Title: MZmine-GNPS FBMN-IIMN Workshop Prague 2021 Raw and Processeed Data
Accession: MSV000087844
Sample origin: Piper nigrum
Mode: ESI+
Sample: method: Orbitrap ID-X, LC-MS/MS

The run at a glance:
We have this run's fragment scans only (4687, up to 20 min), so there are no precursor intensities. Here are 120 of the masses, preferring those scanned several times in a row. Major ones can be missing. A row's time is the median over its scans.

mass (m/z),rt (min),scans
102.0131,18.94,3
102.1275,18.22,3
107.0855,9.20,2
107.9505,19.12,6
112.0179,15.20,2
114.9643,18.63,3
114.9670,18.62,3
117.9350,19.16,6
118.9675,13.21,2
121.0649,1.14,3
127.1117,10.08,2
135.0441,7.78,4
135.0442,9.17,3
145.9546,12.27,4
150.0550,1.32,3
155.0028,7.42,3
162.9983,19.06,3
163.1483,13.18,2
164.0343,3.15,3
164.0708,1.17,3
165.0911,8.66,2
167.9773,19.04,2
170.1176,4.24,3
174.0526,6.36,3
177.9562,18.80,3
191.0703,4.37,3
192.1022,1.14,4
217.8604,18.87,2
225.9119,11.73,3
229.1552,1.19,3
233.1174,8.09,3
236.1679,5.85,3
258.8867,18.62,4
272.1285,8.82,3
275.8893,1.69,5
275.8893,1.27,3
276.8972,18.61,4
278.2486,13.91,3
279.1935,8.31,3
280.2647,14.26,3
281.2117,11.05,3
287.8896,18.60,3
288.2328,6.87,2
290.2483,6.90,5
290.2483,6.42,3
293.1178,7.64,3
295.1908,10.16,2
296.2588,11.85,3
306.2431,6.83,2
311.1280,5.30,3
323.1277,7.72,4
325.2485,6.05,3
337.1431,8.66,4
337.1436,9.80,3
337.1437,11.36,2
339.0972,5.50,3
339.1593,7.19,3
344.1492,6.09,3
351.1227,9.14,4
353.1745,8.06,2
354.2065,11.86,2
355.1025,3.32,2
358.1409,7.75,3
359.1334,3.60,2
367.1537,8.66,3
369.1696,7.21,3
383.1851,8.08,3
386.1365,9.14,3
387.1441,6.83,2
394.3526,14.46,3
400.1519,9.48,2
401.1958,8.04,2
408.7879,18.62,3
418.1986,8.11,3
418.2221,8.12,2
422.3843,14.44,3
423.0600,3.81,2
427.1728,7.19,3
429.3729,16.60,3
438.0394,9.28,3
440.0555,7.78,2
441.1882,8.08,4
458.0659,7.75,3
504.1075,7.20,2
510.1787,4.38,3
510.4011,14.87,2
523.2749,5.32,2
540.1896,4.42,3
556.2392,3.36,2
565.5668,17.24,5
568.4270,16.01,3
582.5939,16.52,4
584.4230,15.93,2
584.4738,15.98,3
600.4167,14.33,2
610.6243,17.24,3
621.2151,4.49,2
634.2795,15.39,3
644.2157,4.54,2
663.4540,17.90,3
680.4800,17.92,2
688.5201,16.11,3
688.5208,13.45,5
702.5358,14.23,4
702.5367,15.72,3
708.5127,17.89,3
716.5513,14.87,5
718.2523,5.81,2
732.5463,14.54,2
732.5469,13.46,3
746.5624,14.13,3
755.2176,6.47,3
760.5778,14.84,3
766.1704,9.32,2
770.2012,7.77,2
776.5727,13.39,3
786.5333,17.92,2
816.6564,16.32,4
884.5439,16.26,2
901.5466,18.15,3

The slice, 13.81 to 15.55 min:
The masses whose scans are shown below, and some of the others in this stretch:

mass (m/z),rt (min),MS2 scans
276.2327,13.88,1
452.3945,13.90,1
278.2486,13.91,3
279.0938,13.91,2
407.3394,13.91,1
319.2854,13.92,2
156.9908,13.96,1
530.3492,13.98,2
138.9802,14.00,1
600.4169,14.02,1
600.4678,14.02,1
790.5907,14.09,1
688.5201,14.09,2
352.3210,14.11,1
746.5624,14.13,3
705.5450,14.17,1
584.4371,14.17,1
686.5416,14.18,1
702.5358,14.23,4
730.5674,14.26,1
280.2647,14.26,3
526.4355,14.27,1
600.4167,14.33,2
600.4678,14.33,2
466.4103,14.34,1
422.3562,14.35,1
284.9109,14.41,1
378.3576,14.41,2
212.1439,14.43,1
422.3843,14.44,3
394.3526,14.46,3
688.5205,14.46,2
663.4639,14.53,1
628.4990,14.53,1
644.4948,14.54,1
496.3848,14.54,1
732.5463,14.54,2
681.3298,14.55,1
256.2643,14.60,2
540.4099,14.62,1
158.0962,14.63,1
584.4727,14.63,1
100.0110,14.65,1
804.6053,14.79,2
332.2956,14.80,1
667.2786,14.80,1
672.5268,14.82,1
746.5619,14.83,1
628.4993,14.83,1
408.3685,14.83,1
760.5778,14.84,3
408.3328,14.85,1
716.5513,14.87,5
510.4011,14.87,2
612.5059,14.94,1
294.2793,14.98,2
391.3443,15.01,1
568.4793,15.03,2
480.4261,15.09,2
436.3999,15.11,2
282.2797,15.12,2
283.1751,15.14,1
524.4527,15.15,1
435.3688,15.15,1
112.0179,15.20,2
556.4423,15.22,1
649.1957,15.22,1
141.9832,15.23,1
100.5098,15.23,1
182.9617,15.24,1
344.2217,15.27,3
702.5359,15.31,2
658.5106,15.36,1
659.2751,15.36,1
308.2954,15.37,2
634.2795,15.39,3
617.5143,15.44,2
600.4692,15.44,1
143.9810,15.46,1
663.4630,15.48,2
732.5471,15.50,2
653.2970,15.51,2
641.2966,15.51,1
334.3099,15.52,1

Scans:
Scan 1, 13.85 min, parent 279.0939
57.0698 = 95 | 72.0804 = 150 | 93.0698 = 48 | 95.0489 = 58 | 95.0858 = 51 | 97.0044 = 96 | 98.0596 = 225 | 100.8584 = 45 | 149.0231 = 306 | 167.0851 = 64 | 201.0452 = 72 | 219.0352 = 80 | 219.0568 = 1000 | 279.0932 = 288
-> Ion formula probably C18H16OP+. Much of the strong signal is not assigned to this ion.

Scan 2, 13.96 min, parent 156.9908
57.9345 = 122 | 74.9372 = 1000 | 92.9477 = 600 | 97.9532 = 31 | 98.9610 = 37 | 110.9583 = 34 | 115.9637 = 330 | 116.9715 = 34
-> Reads as inorganic or metal-containing ion.

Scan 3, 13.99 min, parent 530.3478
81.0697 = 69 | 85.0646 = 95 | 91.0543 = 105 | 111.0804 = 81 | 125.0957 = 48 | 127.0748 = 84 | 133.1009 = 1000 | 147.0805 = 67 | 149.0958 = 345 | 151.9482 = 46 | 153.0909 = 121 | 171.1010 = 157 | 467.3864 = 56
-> Likely formula C31H44O6 ([M+NH4]+, ion C31H48NO6+).
Peaks:
81.0697 C6H9+
85.0646 C5H9O+
91.0543 C7H7+
111.0804 C7H11O+
125.0957 C8H13O+
127.0748 C7H11O2+
133.1009 C10H13+
147.0805 C10H11O+
149.0958 C10H13O+
153.0909 C9H13O2+
171.1010 C9H15O3+

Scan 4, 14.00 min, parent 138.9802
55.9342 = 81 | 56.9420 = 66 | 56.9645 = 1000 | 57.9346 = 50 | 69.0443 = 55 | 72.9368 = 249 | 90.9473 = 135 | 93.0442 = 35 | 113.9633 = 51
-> Reads as inorganic or metal-containing ion.

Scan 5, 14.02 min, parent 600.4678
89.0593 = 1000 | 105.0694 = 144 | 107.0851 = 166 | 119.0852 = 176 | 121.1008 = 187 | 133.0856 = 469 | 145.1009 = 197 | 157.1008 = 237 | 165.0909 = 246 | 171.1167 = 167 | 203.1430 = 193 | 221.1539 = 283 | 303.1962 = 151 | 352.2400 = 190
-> Tentatively Polidocanol, CCCCCCCCCCCCOCCOCCOCCOCCOCCOCCOCCOCCOCCO or a related isomer (C30H62O10, [M+NH4]+). This scan alone may not settle the call.
Peaks:
89.0593 C4H9O2+
105.0694 C8H9+
107.0851 C8H11+
119.0852 C9H11+
121.1008 C9H13+
133.0856 C6H13O3+
145.1009 C11H13+
157.1008 C12H13+
165.0909 C10H13O2+
171.1167 C13H15+
203.1430 C14H19O+
221.1539 C14H21O2+

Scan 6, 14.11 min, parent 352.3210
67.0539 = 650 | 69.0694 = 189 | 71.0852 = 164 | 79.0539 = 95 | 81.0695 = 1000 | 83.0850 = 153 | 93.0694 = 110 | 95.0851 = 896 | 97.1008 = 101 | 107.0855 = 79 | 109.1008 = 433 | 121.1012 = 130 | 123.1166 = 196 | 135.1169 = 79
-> Likely formula C22H38O2 ([M+NH4]+, ion C22H42NO2+).
Peaks:
67.0539 C5H7+
69.0694 C5H9+
71.0852 C5H11+
79.0539 C6H7+
81.0695 C6H9+
83.0850 C6H11+
93.0694 C7H9+
95.0851 C7H11+
97.1008 C7H13+
107.0855 C8H11+
109.1008 C8H13+
121.1012 C9H13+
123.1166 C9H15+
135.1169 C10H15+

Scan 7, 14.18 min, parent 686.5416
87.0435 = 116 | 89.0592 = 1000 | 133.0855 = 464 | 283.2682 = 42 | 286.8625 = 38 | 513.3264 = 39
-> Likely formula C35H72O11 ([M+NH4]+, ion C35H76NO11+).
Possible structures for C35H72O11 [M+NH4]+ (probability):
0.33 CCCCCCCCCCCCCCCOCCOCCOCCOCCOCCOCCOCCOCCOCCOCCO
0.04 CCCCCCCCCCCCCC(C)OCCOCCOCCOCCOCCOCCOCCOCCOCCOCCO (in silico)
0.63 not listed
Peaks:
87.0435 C4H7O2+
89.0592 C4H9O2+
133.0855 C6H13O3+

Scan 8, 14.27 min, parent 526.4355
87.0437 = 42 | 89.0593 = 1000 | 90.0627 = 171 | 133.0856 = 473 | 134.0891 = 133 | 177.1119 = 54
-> Small ions: 133.0856 C6H13O3+, 89.0593 C4H9O2+. No confident formula. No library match.

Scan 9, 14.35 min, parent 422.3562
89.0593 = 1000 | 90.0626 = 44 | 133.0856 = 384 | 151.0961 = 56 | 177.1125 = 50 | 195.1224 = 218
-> Small ions: 151.0961 C6H15O4+, 133.0856 C6H13O3+, 89.0593 C4H9O2+. No confident formula. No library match.

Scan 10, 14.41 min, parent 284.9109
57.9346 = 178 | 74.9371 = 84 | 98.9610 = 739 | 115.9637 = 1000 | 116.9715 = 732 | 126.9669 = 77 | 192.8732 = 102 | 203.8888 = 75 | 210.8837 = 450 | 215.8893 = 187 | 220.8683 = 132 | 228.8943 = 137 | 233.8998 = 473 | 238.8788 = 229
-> Reads as inorganic or metal-containing ion.

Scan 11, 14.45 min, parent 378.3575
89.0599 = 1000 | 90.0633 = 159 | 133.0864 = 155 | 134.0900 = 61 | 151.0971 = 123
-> Tentatively 2-[2-(2-pentadecoxyethoxy)ethoxy]ethanol, CCCCCCCCCCCCCCCOCCOCCOCCO or a related isomer (C21H44O4, [M+NH4]+). This scan alone may not settle the call.

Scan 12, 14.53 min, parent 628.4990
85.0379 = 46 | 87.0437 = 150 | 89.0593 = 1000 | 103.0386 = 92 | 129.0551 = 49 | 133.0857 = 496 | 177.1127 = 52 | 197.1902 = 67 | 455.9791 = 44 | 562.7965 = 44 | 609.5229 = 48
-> Likely formula C32H66O10 ([M+NH4]+, ion C32H70NO10+). Class: Organooxygen compounds.
Possible structures for C32H66O10 [M+NH4]+ (probability):
0.56 CCCCCCCCCCCCCCOCCOCCOCCOCCOCCOCCOCCOCCOCCO
0.44 not listed
Peaks:
87.0437 C4H7O2+
89.0593 C4H9O2+
103.0386 C4H7O3+
129.0551 C6H9O3+
133.0857 C6H13O3+
197.1902 C13H25O+

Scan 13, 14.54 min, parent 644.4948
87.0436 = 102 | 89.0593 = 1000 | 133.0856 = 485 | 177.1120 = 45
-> Likely formula C32H66O11 ([M+NH4]+, ion C32H70NO11+).
Possible structures for C32H66O11 [M+NH4]+ (probability):
0.20 CCCCCCCCCCCCOCCOCCOCCOCCOCCOCCOCCOCCOCCOCCO
0.06 CC(C)CC(C)CC(CC(C)C)OCCOCCOCCOCCOCCOCCOCCOCCOCCOCCO
0.04 CCCCCCCCCCC(C)OCCOCCOCCOCCOCCOCCOCCOCCOCCOCCO (in silico)
0.70 not listed
Peaks:
87.0436 C4H7O2+
89.0593 C4H9O2+
133.0856 C6H13O3+
177.1120 C8H17O4+

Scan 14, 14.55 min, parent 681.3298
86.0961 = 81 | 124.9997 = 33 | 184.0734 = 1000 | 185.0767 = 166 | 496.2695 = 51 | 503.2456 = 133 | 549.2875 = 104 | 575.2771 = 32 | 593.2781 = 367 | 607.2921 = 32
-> Neutral losses: C5H8O4 to 549.2875. Small ions: 86.0961 C5H12N+. No confident formula. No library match.

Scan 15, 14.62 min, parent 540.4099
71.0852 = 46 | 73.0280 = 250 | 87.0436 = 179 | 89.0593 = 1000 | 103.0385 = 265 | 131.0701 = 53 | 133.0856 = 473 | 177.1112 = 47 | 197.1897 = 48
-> Likely formula C27H54O9 ([M+NH4]+, ion C27H58NO9+).
Possible structures for C27H54O9 [M+NH4]+ (probability):
0.13 CCCCCCCCCCCCC(=O)OCCOCCOCCOCCOCCOCCOCCO (in silico)
0.87 not listed
Peaks:
71.0852 C5H11+
73.0280 C3H5O2+
87.0436 C4H7O2+
89.0593 C4H9O2+
103.0385 C4H7O3+
131.0701 C6H11O3+
133.0856 C6H13O3+
177.1112 C8H17O4+
197.1897 C13H25O+

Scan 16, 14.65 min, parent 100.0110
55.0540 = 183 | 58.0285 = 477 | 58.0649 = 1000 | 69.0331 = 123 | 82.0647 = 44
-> No confident formula. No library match.

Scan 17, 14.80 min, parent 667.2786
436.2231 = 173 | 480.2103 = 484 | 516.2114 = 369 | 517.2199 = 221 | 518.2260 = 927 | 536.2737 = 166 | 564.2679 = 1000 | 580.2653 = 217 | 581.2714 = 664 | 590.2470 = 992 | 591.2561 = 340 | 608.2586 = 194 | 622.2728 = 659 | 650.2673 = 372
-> Likely formula C37H38N4O8 ([M+H]+, ion C37H39N4O8+).
Possible structures for C37H38N4O8 [M+H]+ (probability):
0.13 C=CC1=C(C)C2=NC1=CC1=NC(=C(CC)C1=CO)C=C1N=C3C(=C1C)C(=O)OC(O)(C(=O)OC)C3=C1NC(=C2)C(C)C1CCC(=O)OCC
0.87 not listed
Peaks:
480.2103 C26H30N3O6+
516.2114 C29H30N3O6+
518.2260 C29H32N3O6+
590.2470 C32H36N3O8+ (loss of C5H3N)
608.2586 C35H36N4O6+•

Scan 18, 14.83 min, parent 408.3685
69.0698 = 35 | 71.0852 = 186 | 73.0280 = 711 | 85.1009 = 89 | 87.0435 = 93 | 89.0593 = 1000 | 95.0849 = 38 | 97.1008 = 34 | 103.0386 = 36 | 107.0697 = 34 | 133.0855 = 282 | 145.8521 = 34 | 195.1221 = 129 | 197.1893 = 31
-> Likely formula C22H46O5 ([M+NH4]+, ion C22H50NO5+).
Possible structures for C22H46O5 [M+NH4]+ (probability):
0.54 2-[2-[2-(2-tetradecoxyethoxy)ethoxy]ethoxy]ethanol, CCCCCCCCCCCCCCOCCOCCOCCOCCO
0.46 not listed
Peaks:
71.0852 C5H11+
73.0280 C3H5O2+
85.1009 C6H13+
87.0435 C4H7O2+
195.1221 C8H19O5+

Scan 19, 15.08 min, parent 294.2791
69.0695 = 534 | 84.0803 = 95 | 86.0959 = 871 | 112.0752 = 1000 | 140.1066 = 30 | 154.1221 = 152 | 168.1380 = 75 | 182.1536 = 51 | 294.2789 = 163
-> A weak lead: FA 14:1 amide of piperidine, C19H35NO, [M+H]+.
Peaks:
69.0695 C5H9+
84.0803 C5H10N+
86.0959 C5H12N+
112.0752 C6H10NO+
154.1221 C9H16NO+
168.1380 C10H18NO+
182.1536 C11H20NO+
294.2789 C19H36NO+ (precursor)

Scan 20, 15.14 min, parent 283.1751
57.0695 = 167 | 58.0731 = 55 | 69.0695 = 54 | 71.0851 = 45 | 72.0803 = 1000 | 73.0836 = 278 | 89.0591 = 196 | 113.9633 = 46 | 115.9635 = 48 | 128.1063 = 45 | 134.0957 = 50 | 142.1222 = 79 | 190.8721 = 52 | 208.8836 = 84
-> Small ions: 142.1222 C8H16NO+, 89.0591 C4H9O2+, 72.0803 C4H10N+, 69.0695 C5H9+, 57.0695 C4H9+. No confident formula. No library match.

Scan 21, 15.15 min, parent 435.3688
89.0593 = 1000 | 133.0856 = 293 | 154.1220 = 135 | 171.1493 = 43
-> Tentatively CCCCCCCCCCCCCCOCCOCCOCCOCCOCCO or a related isomer (C24H50O6, [M+H]+).

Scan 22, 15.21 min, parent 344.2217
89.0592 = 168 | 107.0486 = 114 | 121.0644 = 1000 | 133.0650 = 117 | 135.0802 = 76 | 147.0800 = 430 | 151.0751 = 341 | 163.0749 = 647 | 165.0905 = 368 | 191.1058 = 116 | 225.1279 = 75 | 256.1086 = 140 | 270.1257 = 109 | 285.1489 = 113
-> Ion formula probably C21H30NO3+.
Peaks:
107.0486 C7H7O+
121.0644 C8H9O+
133.0650 C9H9O+
135.0802 C9H11O+
147.0800 C10H11O+
151.0751 C9H11O2+
163.0749 C10H11O2+
165.0905 C10H13O2+
191.1058 C12H15O2+
256.1086 C16H16O3+•
285.1489 C18H21O3+ (loss of C3H9N)

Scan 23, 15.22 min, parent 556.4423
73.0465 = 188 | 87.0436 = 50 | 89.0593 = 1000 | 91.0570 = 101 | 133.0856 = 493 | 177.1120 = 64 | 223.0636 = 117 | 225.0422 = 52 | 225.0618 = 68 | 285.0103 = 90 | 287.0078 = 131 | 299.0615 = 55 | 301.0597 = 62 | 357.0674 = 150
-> Likely formula C28H58O9 ([M+NH4]+, ion C28H62NO9+).
Possible structures for C28H58O9 [M+NH4]+ (probability):
0.46 Octaethylene glycol monododecyl ether, CCCCCCCCCCCCOCCOCCOCCOCCOCCOCCOCCOCCO
0.54 not listed
Peaks:
87.0436 C4H7O2+
89.0593 C4H9O2+
133.0856 C6H13O3+
177.1120 C8H17O4+

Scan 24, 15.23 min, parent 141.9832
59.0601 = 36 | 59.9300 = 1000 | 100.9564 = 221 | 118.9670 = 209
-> Reads as inorganic or metal-containing ion.

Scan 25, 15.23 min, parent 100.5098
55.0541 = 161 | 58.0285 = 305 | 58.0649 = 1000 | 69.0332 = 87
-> No confident formula. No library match.

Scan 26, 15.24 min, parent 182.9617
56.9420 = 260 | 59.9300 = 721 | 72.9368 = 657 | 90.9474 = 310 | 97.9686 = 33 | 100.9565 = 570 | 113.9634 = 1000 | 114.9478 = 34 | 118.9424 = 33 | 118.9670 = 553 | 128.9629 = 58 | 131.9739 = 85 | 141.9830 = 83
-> Reads as inorganic or metal-containing ion.

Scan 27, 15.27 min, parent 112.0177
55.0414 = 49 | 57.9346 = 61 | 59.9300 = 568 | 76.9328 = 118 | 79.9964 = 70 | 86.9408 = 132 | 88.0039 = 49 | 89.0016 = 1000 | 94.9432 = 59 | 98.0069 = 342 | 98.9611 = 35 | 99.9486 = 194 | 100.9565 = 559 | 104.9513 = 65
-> Reads as inorganic or metal-containing ion.

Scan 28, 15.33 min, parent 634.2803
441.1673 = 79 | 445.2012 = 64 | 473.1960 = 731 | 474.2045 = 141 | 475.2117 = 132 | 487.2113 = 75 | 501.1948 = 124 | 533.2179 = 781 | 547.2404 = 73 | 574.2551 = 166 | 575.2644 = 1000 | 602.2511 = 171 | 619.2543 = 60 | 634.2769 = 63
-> Neutral losses: CH4O to 602.2511, C2H4O2 to 574.2551. Formula candidates: C39H40NO7+ 0.43; C31H44N3O9S+ 0.12. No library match.

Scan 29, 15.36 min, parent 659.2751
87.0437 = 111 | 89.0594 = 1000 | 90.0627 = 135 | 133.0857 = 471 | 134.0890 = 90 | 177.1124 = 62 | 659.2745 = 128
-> Formula candidates: C27H47O18+ 0.76. If right, neutral C27H46O18, [M+H]+. If C27H47O18+: assigned ions: 177.1124 C8H17O4+, 133.0857 C6H13O3+, 89.0594 C4H9O2+, 87.0437 C4H7O2+. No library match.

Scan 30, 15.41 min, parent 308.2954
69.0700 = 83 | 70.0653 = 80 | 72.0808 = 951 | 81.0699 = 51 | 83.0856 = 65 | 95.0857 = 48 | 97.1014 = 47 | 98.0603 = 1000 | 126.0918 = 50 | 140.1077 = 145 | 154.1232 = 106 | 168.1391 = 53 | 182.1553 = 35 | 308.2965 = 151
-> A weak lead: FA 16:1 amide of pyrrolidine, C20H37NO, [M+H]+.
Peaks:
69.0700 C5H9+
70.0653 C4H8N+
72.0808 C4H10N+
81.0699 C6H9+
83.0856 C6H11+
95.0857 C7H11+
97.1014 C7H13+
98.0603 C5H8NO+
126.0918 C7H12NO+
308.2965 C20H38NO+ (precursor)

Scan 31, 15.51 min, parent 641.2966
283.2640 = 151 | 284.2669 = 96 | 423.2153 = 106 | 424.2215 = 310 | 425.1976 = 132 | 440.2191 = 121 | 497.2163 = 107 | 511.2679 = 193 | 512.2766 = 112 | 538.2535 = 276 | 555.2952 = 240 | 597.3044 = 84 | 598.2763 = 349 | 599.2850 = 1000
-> Neutral losses: C2H2O to 599.2850, C3H2O3 to 555.2952. No confident formula. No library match.

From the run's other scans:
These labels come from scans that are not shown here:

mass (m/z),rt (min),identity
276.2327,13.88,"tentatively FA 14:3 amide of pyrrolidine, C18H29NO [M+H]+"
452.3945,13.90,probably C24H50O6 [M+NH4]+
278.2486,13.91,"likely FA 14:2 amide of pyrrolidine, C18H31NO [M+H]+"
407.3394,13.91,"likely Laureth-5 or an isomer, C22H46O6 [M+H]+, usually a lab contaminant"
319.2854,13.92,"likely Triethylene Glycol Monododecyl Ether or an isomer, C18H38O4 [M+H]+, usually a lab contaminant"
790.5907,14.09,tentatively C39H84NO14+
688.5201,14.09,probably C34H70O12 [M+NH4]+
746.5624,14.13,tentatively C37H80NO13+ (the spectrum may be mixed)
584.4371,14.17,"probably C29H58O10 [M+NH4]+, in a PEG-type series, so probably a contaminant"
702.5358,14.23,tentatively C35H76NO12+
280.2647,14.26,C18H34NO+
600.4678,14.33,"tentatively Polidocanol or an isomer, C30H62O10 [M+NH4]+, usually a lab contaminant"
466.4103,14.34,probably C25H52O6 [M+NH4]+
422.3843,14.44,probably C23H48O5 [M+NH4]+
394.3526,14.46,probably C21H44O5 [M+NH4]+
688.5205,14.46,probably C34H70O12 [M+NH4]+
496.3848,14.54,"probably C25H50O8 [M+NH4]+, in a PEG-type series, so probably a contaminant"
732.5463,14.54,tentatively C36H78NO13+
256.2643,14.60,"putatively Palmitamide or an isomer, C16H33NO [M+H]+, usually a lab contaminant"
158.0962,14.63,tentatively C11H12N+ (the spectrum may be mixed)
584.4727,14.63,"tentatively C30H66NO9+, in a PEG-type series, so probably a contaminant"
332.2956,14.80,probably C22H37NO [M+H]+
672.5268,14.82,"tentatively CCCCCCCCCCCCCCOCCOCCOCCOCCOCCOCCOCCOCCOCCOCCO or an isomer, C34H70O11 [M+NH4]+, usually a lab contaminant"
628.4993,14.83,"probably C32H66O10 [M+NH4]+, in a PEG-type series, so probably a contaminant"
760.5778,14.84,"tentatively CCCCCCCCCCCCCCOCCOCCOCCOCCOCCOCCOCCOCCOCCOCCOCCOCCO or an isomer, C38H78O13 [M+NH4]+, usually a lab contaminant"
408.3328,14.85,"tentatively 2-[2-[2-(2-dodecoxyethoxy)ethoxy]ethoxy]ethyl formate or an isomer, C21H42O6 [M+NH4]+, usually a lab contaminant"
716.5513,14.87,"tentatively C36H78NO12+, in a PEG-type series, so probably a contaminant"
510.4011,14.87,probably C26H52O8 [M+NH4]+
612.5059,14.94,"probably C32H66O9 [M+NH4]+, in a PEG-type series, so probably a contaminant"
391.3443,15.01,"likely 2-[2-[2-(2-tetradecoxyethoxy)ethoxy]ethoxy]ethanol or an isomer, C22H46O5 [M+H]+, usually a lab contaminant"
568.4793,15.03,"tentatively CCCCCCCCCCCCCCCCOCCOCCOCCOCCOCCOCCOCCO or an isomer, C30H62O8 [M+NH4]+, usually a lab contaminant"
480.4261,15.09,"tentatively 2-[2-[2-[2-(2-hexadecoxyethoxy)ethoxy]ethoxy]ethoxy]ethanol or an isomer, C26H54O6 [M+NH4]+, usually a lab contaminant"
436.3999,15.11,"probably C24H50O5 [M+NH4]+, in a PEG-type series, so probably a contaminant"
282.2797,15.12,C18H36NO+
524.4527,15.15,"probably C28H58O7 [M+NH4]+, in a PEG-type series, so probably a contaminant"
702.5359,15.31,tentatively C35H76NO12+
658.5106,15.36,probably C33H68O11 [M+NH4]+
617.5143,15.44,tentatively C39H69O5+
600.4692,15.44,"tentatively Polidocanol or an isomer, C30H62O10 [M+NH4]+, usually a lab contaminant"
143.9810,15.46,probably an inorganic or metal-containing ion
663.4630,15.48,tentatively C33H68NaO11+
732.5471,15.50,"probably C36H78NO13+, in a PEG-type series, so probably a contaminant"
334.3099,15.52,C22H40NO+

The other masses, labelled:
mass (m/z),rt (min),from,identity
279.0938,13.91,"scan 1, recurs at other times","tentatively C18H16OP+ (the spectrum may be mixed) (perhaps background, or a peak's tail)"
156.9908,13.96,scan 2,probably an inorganic or metal-containing ion
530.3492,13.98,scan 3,probably C31H44O6 [M+NH4]+
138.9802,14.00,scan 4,probably an inorganic or metal-containing ion
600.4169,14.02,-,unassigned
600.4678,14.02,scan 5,"tentatively Polidocanol or an isomer, C30H62O10 [M+NH4]+, usually a lab contaminant"
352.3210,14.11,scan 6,probably C22H38O2 [M+NH4]+
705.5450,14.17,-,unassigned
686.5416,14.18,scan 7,probably C35H72O11 [M+NH4]+
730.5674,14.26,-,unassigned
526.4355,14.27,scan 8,unassigned
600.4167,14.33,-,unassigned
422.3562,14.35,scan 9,unassigned
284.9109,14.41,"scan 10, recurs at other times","probably an inorganic or metal-containing ion (perhaps background, or a peak's tail)"
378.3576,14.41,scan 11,"tentatively 2-[2-(2-pentadecoxyethoxy)ethoxy]ethanol or an isomer, C21H44O4 [M+NH4]+, usually a lab contaminant"
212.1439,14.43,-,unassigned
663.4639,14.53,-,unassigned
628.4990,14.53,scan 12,"probably C32H66O10 [M+NH4]+, in a PEG-type series, so probably a contaminant"
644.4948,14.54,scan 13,probably C32H66O11 [M+NH4]+
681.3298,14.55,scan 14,unassigned
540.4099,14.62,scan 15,"probably C27H54O9 [M+NH4]+, in a PEG-type series, so probably a contaminant"
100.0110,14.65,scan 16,unassigned
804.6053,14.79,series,"likely an ethoxylated polymer, in a series with steps of C2H4O"
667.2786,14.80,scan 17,probably C37H38N4O8 [M+H]+
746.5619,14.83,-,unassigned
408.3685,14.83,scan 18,probably C22H46O5 [M+NH4]+
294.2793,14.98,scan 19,"tentatively FA 14:1 amide of piperidine, C19H35NO [M+H]+"
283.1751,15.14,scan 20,unassigned
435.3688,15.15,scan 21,"tentatively CCCCCCCCCCCCCCOCCOCCOCCOCCOCCO or an isomer, C24H50O6 [M+H]+, usually a lab contaminant"
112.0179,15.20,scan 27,probably an inorganic or metal-containing ion
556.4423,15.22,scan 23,"probably C28H58O9 [M+NH4]+, in a PEG-type series, so probably a contaminant"
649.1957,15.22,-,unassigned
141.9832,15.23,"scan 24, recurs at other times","probably an inorganic or metal-containing ion (perhaps background, or a peak's tail)"
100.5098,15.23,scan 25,unassigned
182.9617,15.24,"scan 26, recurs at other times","probably an inorganic or metal-containing ion (perhaps background, or a peak's tail)"
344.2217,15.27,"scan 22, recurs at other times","tentatively C21H30NO3+ (perhaps background, or a peak's tail)"
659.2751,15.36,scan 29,unassigned
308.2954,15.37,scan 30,"tentatively FA 16:1 amide of pyrrolidine, C20H37NO [M+H]+"
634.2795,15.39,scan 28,unassigned
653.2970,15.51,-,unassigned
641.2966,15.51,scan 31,unassigned